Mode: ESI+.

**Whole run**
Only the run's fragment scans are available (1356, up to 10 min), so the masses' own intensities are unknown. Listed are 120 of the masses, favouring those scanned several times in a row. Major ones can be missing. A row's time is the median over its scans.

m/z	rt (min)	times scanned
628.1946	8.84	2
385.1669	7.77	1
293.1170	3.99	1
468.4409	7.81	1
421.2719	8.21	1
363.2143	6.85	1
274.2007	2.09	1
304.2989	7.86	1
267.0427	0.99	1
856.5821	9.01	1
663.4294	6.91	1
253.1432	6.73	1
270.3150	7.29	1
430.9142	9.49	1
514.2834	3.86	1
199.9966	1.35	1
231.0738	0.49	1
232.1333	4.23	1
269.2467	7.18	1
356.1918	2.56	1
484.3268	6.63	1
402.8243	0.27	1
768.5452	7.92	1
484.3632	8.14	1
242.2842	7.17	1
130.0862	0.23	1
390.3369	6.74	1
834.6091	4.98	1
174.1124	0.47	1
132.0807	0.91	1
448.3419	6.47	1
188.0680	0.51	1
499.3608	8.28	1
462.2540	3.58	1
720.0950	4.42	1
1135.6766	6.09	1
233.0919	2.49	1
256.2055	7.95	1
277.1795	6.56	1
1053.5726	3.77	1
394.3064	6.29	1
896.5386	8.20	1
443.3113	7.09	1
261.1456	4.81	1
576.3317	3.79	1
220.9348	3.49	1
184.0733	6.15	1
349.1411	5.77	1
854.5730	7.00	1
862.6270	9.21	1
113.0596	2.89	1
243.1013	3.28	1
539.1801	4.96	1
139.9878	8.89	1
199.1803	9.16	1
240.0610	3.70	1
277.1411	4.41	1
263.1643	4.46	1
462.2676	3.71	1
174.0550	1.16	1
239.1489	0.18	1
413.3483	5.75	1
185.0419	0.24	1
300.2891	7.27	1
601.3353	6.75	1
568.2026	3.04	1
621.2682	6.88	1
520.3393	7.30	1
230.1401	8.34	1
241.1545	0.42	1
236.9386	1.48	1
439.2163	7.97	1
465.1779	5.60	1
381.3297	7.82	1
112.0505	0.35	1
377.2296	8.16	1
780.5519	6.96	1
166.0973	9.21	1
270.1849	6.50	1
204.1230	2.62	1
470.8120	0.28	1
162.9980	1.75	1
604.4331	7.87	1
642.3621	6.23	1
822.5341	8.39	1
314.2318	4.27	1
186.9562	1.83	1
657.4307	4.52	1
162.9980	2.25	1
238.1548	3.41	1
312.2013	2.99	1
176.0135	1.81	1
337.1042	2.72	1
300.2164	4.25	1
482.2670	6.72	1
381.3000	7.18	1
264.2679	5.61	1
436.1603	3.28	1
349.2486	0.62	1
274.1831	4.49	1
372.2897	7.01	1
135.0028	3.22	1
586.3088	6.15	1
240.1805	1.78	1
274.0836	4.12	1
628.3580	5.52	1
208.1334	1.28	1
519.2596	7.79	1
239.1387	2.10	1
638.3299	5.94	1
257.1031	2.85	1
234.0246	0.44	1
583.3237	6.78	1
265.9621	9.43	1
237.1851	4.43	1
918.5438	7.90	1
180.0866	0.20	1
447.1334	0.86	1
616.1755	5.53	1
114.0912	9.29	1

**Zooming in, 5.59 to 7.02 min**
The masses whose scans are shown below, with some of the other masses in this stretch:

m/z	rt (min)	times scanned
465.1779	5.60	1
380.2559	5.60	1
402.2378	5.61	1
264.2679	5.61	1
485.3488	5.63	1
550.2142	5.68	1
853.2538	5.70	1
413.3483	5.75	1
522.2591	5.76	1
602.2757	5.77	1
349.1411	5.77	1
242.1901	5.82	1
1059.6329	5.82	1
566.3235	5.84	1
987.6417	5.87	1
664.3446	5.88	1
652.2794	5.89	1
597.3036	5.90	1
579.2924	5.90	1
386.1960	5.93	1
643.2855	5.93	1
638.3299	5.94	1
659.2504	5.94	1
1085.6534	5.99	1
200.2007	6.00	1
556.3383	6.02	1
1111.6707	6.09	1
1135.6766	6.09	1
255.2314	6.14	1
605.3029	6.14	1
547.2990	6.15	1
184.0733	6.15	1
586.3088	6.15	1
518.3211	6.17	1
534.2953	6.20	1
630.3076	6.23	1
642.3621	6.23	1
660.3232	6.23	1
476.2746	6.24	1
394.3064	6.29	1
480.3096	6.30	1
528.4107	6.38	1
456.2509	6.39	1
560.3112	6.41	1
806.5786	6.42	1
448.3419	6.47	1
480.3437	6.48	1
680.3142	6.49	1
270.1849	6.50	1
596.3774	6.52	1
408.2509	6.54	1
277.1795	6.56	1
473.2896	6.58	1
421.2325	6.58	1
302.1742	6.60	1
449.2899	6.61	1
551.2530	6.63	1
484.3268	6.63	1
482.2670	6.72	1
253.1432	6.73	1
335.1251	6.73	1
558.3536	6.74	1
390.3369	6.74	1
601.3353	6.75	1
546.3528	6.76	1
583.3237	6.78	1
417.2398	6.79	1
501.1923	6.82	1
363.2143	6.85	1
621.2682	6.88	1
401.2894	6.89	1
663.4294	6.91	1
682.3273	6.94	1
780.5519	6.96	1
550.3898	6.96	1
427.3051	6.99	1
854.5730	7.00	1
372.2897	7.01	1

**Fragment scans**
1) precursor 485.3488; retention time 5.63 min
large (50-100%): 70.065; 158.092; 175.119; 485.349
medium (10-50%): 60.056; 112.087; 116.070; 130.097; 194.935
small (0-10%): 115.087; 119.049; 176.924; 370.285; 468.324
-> C28H45N4O3+; most likely C28H44N4O3 as [M+H]+. No structure assigned. Estimated probability 0.97.
Fragment ions:
70.065 = C4H8N+
112.087 = C5H10N3+
115.087 = C5H11N2O+
116.070 = C5H10NO2+
119.049 = C8H7O+
130.097 = C5H12N3O+
158.092 = C6H12N3O2+
175.119 = C6H15N4O2+
370.285 = C23H36N3O+
468.324 = C28H42N3O3+ loss of NH3
485.349 = precursor

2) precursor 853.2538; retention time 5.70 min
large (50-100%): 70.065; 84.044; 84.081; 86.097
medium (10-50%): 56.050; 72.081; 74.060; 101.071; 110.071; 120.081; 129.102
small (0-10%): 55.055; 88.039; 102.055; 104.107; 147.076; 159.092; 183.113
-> Low-mass fragments fit 159.092 C10H11N2+, 120.081 C8H10N+, 104.107 C5H14NO+, 102.055 C4H8NO2+, 101.071 C4H9N2O+, 88.039 C3H6NO2+, 86.097 C5H12N+, 84.081 C5H10N+, 84.044 C4H6NO+, 74.060 C3H8NO+, 72.081 C4H10N+, 70.065 C4H8N+, 56.050 C3H6N+, 55.055 C4H7+. Commonly read as 120.081 (phenylalanine immonium), 84.081 (lysine or pipecolate immonium), 84.044 (glutamate or glutamine fragment), though other structures fit.

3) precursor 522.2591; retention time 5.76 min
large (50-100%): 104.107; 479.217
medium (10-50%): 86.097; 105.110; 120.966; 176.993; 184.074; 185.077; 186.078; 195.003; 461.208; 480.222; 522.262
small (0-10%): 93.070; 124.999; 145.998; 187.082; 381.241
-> The ion is C25H42NNaO7P+. Estimated probability 0.97. Likely class: Glycerophospholipids.
Fragment ions:
86.097 = C5H12N+
93.070 = C7H9+
104.107 = C5H14NO+
145.998 = C2H6NNaO3P+
176.993 = C3H7NaO5P+
195.003 = C3H9NaO6P+
461.208 = C23H35NaO6P+ loss of C2H7NO
479.217 = C23H37NaO7P+ loss of C2H5N
522.262 = precursor

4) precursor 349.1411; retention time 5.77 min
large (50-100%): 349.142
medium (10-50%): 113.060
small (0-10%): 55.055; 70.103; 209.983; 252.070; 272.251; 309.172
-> Tentative composition C20H22NaO4+.

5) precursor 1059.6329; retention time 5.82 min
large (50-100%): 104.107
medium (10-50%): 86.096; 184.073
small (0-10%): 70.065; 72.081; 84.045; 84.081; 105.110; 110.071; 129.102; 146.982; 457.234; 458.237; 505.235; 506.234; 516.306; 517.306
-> Low-mass fragments fit 129.102 C6H13N2O+, 110.071 C5H8N3+, 104.107 C5H14NO+, 86.096 C5H12N+, 84.081 C5H10N+, 84.045 C4H6NO+, 72.081 C4H10N+, 70.065 C4H8N+. Commonly read as 104.107 (choline), though other structures fit.

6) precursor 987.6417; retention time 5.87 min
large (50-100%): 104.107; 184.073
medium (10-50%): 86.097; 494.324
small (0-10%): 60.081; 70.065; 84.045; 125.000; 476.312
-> Tentative composition C48H97N2O14P2+. Estimated probability 0.88.
Fragment ions:
60.081 = C3H10N+
70.065 = C4H8N+
84.045 = C4H6NO+
86.097 = C5H12N+
104.107 = C5H14NO+
125.000 = C2H6O4P+
184.073 = C5H15NO4P+
476.312 = C24H47NO6P+

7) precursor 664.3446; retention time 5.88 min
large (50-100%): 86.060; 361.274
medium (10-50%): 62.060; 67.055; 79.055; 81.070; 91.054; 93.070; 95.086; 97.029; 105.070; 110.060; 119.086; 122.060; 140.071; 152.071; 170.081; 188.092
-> C31H55NO12P+; most likely C31H54NO12P as [M+H]+. No structure assigned. Estimated probability 0.91.
Fragment ions:
62.060 = C2H8NO+
67.055 = C5H7+
79.055 = C6H7+
81.070 = C6H9+
86.060 = C4H8NO+
91.054 = C7H7+
93.070 = C7H9+
95.086 = C7H11+
97.029 = C5H5O2+
105.070 = C8H9+
110.060 = C6H8NO+
119.086 = C9H11+
122.060 = C7H8NO+
140.071 = C7H10NO2+
152.071 = C8H10NO2+
170.081 = C8H12NO3+
188.092 = C8H14NO4+
361.274 = C23H37O3+
Ranked candidates for C31H54NO12P [M+H]+:
CCCCCC=CCC=CCC=CCC=CCCCC(=O)OC(CO)COP(=O)(O)OCCNCC1(O)OCC(O)C(O)C1O (in silico), p=0.14
CCCCCC=CCC=CCC=CCC=CCCCC(=O)OCC(O)COP(=O)(O)OCCNCC1(O)OCC(O)C(O)C1O (in silico), p=0.08
none of these, p=0.78

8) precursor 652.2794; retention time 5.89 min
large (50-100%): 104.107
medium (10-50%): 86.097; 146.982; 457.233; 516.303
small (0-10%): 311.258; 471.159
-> Low-mass fragments fit 104.107 C5H14NO+, 86.097 C5H12N+. Commonly read as 104.107 (choline), though other structures fit.

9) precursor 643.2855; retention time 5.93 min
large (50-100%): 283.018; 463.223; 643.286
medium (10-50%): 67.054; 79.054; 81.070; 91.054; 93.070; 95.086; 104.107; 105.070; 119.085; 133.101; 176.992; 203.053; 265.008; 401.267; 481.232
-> A weak lead: LPI 20:4, C29H49O12P, [M+Na]+. Estimated probability 0.50.
Fragment ions:
67.054 = C5H7+
79.054 = C6H7+
81.070 = C6H9+
91.054 = C7H7+
93.070 = C7H9+
95.086 = C7H11+
105.070 = C8H9+
119.085 = C9H11+
133.101 = C10H13+
176.992 = C3H7NaO5P+
203.053 = C6H12NaO6+
265.008 = C6H11NaO8P+
283.018 = C6H13NaO9P+
463.223 = C23H37NaO6P+
481.232 = C23H39NaO7P+
643.286 = precursor

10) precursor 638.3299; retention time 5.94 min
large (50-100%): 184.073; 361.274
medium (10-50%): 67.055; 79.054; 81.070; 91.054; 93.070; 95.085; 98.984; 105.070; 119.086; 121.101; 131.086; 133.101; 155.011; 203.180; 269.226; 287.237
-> Elutes with scan 9, and together they fit one molecule, C29H49O12P, as [M+Na]+ there and [M+NH4]+ here. So this ion is probably C29H53NO12P+.
Fragment ions:
67.055 = C5H7+
79.054 = C6H7+
81.070 = C6H9+
91.054 = C7H7+
93.070 = C7H9+
95.085 = C7H11+
98.984 = H4O4P+
105.070 = C8H9+
119.086 = C9H11+
121.101 = C9H13+
131.086 = C10H11+
133.101 = C10H13+
155.011 = C3H8O5P+
184.073 = C5H15NO4P+
203.180 = C15H23+
269.226 = C20H29+
287.237 = C20H31O+
361.274 = C23H37O3+

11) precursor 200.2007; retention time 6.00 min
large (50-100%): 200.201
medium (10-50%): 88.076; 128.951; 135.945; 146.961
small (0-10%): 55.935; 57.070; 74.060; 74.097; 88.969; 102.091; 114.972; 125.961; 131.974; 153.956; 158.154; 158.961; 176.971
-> Tentative composition C12H26NO+. This scan alone may not settle the call.

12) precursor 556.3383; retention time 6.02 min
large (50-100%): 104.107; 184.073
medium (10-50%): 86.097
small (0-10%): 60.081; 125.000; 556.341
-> Level 3: LPC 21:5 | C29H50NO7P | [M+H]+.
Fragment ions:
60.081 = C3H10N+
86.097 = C5H12N+
104.107 = C5H14NO+
125.000 = C2H6O4P+
184.073 = C5H15NO4P+
556.341 = precursor

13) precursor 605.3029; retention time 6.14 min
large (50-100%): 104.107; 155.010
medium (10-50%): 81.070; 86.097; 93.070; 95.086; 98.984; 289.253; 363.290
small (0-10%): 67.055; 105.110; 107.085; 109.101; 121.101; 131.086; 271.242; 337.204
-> Low-mass fragments fit 131.086 C10H11+, 121.101 C9H13+, 107.085 C8H11+, 104.107 C5H14NO+, 95.086 C7H11+, 93.070 C7H9+, 86.097 C5H12N+, 81.070 C6H9+, 67.055 C5H7+. Commonly read as 104.107 (choline), though other structures fit.

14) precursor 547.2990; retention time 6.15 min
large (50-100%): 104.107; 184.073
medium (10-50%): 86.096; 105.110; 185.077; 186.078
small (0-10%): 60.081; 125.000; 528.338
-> Low-mass fragments fit 104.107 C5H14NO+, 86.096 C5H12N+, 60.081 C3H10N+. Commonly read as 104.107 (choline), though other structures fit. Candidate ion formulas, none certain: C27H44N2NaO8+ 0.29.

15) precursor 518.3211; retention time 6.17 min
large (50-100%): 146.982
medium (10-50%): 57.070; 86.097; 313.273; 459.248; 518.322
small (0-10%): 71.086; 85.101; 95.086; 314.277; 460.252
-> The ion is C24H50NNaO7P+. Estimated probability 1.00.
Fragment ions:
57.070 = C4H9+
71.086 = C5H11+
85.101 = C6H13+
86.097 = C5H12N+
95.086 = C7H11+
146.982 = C2H5NaO4P+
313.273 = C19H37O3+
459.248 = C21H41NaO7P+ loss of C3H9N
518.322 = precursor

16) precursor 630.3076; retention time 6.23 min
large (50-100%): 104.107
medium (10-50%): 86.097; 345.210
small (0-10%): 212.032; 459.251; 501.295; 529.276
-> Tentative composition C26H52N3O10S2+. Another ion of the same compound would help confirm this. Estimated probability 0.77.
Fragment ions:
86.097 = C5H12N+
104.107 = C5H14NO+
212.032 = C8H10N3S2+
345.210 = C18H33O4S+
459.251 = C22H39N2O6S+

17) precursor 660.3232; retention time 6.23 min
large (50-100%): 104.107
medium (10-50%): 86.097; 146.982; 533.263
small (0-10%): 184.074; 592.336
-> Low-mass fragments fit 104.107 C5H14NO+, 86.097 C5H12N+. Commonly read as 104.107 (choline), though other structures fit.

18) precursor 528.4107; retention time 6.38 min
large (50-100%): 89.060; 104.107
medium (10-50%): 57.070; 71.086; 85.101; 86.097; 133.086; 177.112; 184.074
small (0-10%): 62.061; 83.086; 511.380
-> The ion is C26H58NO9+. Estimated probability 0.98. Likely class: Organooxygen compounds.
Fragment ions:
57.070 = C4H9+
71.086 = C5H11+
83.086 = C6H11+
85.101 = C6H13+
89.060 = C4H9O2+
133.086 = C6H13O3+
177.112 = C8H17O4+

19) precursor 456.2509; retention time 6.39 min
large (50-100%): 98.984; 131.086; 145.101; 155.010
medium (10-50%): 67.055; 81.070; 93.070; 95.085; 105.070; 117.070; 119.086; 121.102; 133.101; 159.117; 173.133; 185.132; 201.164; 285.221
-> Low-mass fragments fit 173.133 C13H17+, 159.117 C12H15+, 145.101 C11H13+, 133.101 C10H13+, 131.086 C10H11+, 121.102 C9H13+, 119.086 C9H11+, 117.070 C9H9+, 105.070 C8H9+, 95.085 C7H11+, 93.070 C7H9+, 81.070 C6H9+, 67.055 C5H7+. Candidate ion formulas, none certain: C23H39NO6P+ 0.45.

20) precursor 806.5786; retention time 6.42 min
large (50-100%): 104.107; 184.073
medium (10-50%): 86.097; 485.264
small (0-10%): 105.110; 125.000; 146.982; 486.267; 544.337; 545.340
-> Low-mass fragments fit 104.107 C5H14NO+, 86.097 C5H12N+. Commonly read as 104.107 (choline), though other structures fit.

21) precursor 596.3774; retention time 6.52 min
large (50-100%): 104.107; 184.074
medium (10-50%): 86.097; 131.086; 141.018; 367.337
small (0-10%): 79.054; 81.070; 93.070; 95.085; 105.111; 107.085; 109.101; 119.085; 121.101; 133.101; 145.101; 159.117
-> Low-mass fragments fit 159.117 C12H15+, 145.101 C11H13+, 133.101 C10H13+, 131.086 C10H11+, 121.101 C9H13+, 119.085 C9H11+, 109.101 C8H13+, 107.085 C8H11+, 104.107 C5H14NO+, 95.085 C7H11+, 93.070 C7H9+, 86.097 C5H12N+, 81.070 C6H9+, 79.054 C6H7+. Commonly read as 104.107 (choline), though other structures fit. Candidate ion formulas, none certain: C32H54NO9+ 0.38.

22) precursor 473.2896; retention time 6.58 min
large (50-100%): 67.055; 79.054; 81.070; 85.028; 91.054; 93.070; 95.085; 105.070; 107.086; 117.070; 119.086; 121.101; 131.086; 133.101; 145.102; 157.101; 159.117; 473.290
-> The ion is C28H41O6+. Estimated probability 1.00.
Fragment ions:
67.055 = C5H7+
79.054 = C6H7+
81.070 = C6H9+
85.028 = C4H5O2+
91.054 = C7H7+
93.070 = C7H9+
95.085 = C7H11+
105.070 = C8H9+
107.086 = C8H11+
117.070 = C9H9+
119.086 = C9H11+
121.101 = C9H13+
131.086 = C10H11+
133.101 = C10H13+
145.102 = C11H13+
157.101 = C12H13+
159.117 = C12H15+
473.290 = precursor

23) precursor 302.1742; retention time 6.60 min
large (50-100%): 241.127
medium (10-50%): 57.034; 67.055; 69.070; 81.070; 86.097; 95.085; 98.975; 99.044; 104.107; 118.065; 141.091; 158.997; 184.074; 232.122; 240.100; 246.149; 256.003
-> Tentative composition C18H24NO3+. The call may need more than this one scan.

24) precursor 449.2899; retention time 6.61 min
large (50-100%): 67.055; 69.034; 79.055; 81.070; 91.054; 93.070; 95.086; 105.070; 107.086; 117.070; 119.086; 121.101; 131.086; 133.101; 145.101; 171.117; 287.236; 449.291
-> The ion is C26H41O6+. Estimated probability 0.99.
Fragment ions:
67.055 = C5H7+
69.034 = C4H5O+
79.055 = C6H7+
81.070 = C6H9+
91.054 = C7H7+
93.070 = C7H9+
95.086 = C7H11+
105.070 = C8H9+
107.086 = C8H11+
117.070 = C9H9+
119.086 = C9H11+
121.101 = C9H13+
131.086 = C10H11+
133.101 = C10H13+
145.101 = C11H13+
171.117 = C13H15+
287.236 = C20H31O+
449.291 = precursor

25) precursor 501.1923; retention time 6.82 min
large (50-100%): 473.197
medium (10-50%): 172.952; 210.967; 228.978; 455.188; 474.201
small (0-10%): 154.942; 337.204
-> Mass differences fit CO to 473.197, CH2O2 to 455.188.

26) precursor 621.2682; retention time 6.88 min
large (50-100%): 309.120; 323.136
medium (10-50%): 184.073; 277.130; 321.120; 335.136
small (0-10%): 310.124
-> C34H38N4NaO6+; most likely C34H38N4O6 as [M+Na]+. No structure assigned. Estimated probability 0.71.

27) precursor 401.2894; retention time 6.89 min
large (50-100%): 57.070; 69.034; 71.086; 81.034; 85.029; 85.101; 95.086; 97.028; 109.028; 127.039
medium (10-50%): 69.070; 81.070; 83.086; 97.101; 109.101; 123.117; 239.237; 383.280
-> The ion is C22H41O6+. Estimated probability 1.00.
Fragment ions:
57.070 = C4H9+
69.034 = C4H5O+
69.070 = C5H9+
71.086 = C5H11+
81.034 = C5H5O+
81.070 = C6H9+
83.086 = C6H11+
85.029 = C4H5O2+
85.101 = C6H13+
95.086 = C7H11+
97.028 = C5H5O2+
97.101 = C7H13+
109.028 = C6H5O2+
109.101 = C8H13+
123.117 = C9H15+
127.039 = C6H7O3+
239.237 = C16H31O+
383.280 = C22H39O5+ loss of H2O

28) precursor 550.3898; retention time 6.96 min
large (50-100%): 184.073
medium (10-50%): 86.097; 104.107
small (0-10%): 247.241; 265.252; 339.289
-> The ion is C28H57NO7P+. Estimated probability 1.00.
Fragment ions:
86.097 = C5H12N+
104.107 = C5H14NO+
184.073 = C5H15NO4P+
247.241 = C18H31+
265.252 = C18H33O+
339.289 = C21H39O3+

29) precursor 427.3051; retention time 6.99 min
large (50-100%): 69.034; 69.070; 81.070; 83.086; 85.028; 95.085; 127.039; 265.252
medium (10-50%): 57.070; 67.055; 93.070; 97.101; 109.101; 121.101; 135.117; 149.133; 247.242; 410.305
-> The ion is C24H43O6+. Estimated probability 0.98.
Fragment ions:
57.070 = C4H9+
67.055 = C5H7+
69.034 = C4H5O+
69.070 = C5H9+
81.070 = C6H9+
83.086 = C6H11+
85.028 = C4H5O2+
93.070 = C7H9+
95.085 = C7H11+
97.101 = C7H13+
109.101 = C8H13+
121.101 = C9H13+
127.039 = C6H7O3+
135.117 = C10H15+
149.133 = C11H17+
247.242 = C18H31+
265.252 = C18H33O+

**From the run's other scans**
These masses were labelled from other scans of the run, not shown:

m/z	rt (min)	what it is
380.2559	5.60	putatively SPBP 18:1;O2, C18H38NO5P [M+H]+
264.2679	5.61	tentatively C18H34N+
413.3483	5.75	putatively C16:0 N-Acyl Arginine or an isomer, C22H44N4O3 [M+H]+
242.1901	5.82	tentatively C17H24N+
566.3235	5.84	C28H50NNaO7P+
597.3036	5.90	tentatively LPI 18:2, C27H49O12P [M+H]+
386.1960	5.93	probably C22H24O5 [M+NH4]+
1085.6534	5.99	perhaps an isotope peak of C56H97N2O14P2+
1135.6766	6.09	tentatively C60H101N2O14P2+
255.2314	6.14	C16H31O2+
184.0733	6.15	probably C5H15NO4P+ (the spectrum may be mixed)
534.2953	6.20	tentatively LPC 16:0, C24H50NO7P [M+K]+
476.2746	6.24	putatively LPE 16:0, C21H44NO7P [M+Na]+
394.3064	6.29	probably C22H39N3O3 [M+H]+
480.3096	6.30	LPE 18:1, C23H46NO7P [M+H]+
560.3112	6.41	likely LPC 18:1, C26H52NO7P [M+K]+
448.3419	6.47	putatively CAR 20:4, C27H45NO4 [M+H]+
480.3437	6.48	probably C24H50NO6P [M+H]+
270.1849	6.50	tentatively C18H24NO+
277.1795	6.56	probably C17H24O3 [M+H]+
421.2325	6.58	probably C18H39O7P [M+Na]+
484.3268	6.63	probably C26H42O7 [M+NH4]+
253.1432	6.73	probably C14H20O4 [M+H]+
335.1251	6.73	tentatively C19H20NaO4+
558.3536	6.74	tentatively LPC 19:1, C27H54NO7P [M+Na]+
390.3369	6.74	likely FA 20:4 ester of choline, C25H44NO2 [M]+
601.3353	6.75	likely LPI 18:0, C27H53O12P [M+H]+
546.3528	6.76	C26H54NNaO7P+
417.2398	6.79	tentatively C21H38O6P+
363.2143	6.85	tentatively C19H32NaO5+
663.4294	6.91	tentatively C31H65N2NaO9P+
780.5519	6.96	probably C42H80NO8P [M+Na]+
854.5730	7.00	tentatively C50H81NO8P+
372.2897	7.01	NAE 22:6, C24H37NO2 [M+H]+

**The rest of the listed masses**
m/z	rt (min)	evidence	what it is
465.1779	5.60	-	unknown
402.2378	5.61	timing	probably [M+Na]+ of the molecule that gives 380.2559 (putatively SPBP 18:1;O2)
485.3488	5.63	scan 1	probably C28H44N4O3 [M+H]+
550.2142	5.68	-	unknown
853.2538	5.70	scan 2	unknown
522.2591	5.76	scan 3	C25H42NNaO7P+
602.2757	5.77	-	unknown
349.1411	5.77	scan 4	tentatively C20H22NaO4+
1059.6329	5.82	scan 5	unknown
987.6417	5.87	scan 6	tentatively C48H97N2O14P2+
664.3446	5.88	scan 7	probably C31H54NO12P [M+H]+
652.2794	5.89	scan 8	unknown
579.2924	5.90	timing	probably [M+H-H2O]+ of the molecule that gives 597.3036 (tentatively LPI 18:2)
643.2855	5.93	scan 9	tentatively LPI 20:4, C29H49O12P [M+Na]+
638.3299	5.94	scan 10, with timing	probably [M+NH4]+ of the molecule that gives 643.2855 (tentatively LPI 20:4)
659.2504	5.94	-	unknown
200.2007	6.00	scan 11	tentatively C12H26NO+
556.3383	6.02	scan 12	LPC 21:5, C29H50NO7P [M+H]+
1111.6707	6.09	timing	probably [2M+H]+ of the molecule that gives 556.3383 (LPC 21:5)
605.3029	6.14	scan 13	unknown
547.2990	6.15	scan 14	unknown
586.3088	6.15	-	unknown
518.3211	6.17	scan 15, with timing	probably [M+Na]+ of the molecule that gives 534.2953 (tentatively LPC 16:0)
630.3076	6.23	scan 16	tentatively C26H52N3O10S2+
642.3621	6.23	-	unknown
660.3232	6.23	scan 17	unknown
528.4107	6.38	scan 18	C26H58NO9+, in a PEG-type series, so probably a contaminant
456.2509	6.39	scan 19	unknown
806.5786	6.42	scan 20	unknown
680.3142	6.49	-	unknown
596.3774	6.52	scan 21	unknown
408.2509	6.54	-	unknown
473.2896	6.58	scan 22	C28H41O6+
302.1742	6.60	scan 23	tentatively C18H24NO3+
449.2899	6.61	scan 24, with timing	probably [M+H-H2O]+ of the molecule that gives 484.3268 (C26H42O7)
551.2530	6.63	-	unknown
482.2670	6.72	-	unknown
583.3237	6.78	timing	probably [M+H-H2O]+ of the molecule that gives 601.3353 (likely LPI 18:0)
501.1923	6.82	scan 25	unknown
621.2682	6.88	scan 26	probably C34H38N4O6 [M+Na]+
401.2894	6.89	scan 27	C22H41O6+
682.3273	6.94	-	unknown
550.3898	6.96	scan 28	C28H57NO7P+
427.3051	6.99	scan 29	C24H43O6+

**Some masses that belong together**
- At 5.60 min, 2 masses probably come from one molecule, putatively SPBP 18:1;O2 (C18H38NO5P): 380.2559 [M+H]+ and 402.2378 [M+Na]+.
- At 5.90 min, 2 masses probably come from one molecule, tentatively LPI 18:2 (C27H49O12P): 597.3036 [M+H]+ and 579.2924 [M+H-H2O]+.
- At 5.93 min, 2 masses probably come from one molecule, tentatively LPI 20:4 (C29H49O12P): 643.2855 [M+Na]+ and 638.3299 [M+NH4]+.
- At 6.02 min, 2 masses probably come from one molecule, LPC 21:5 (C29H50NO7P): 556.3383 [M+H]+ and 1111.6707 [2M+H]+.
- At 6.20 min, 2 masses probably come from one molecule, tentatively LPC 16:0 (C24H50NO7P): 534.2953 [M+K]+ and 518.3211 [M+Na]+.
- At 6.63 min, 2 masses probably come from one molecule, C26H42O7: 484.3268 [M+NH4]+ and 449.2899 [M+H-H2O]+.
- At 6.75 min, 2 masses probably come from one molecule, likely LPI 18:0 (C27H53O12P): 601.3353 [M+H]+ and 583.3237 [M+H-H2O]+.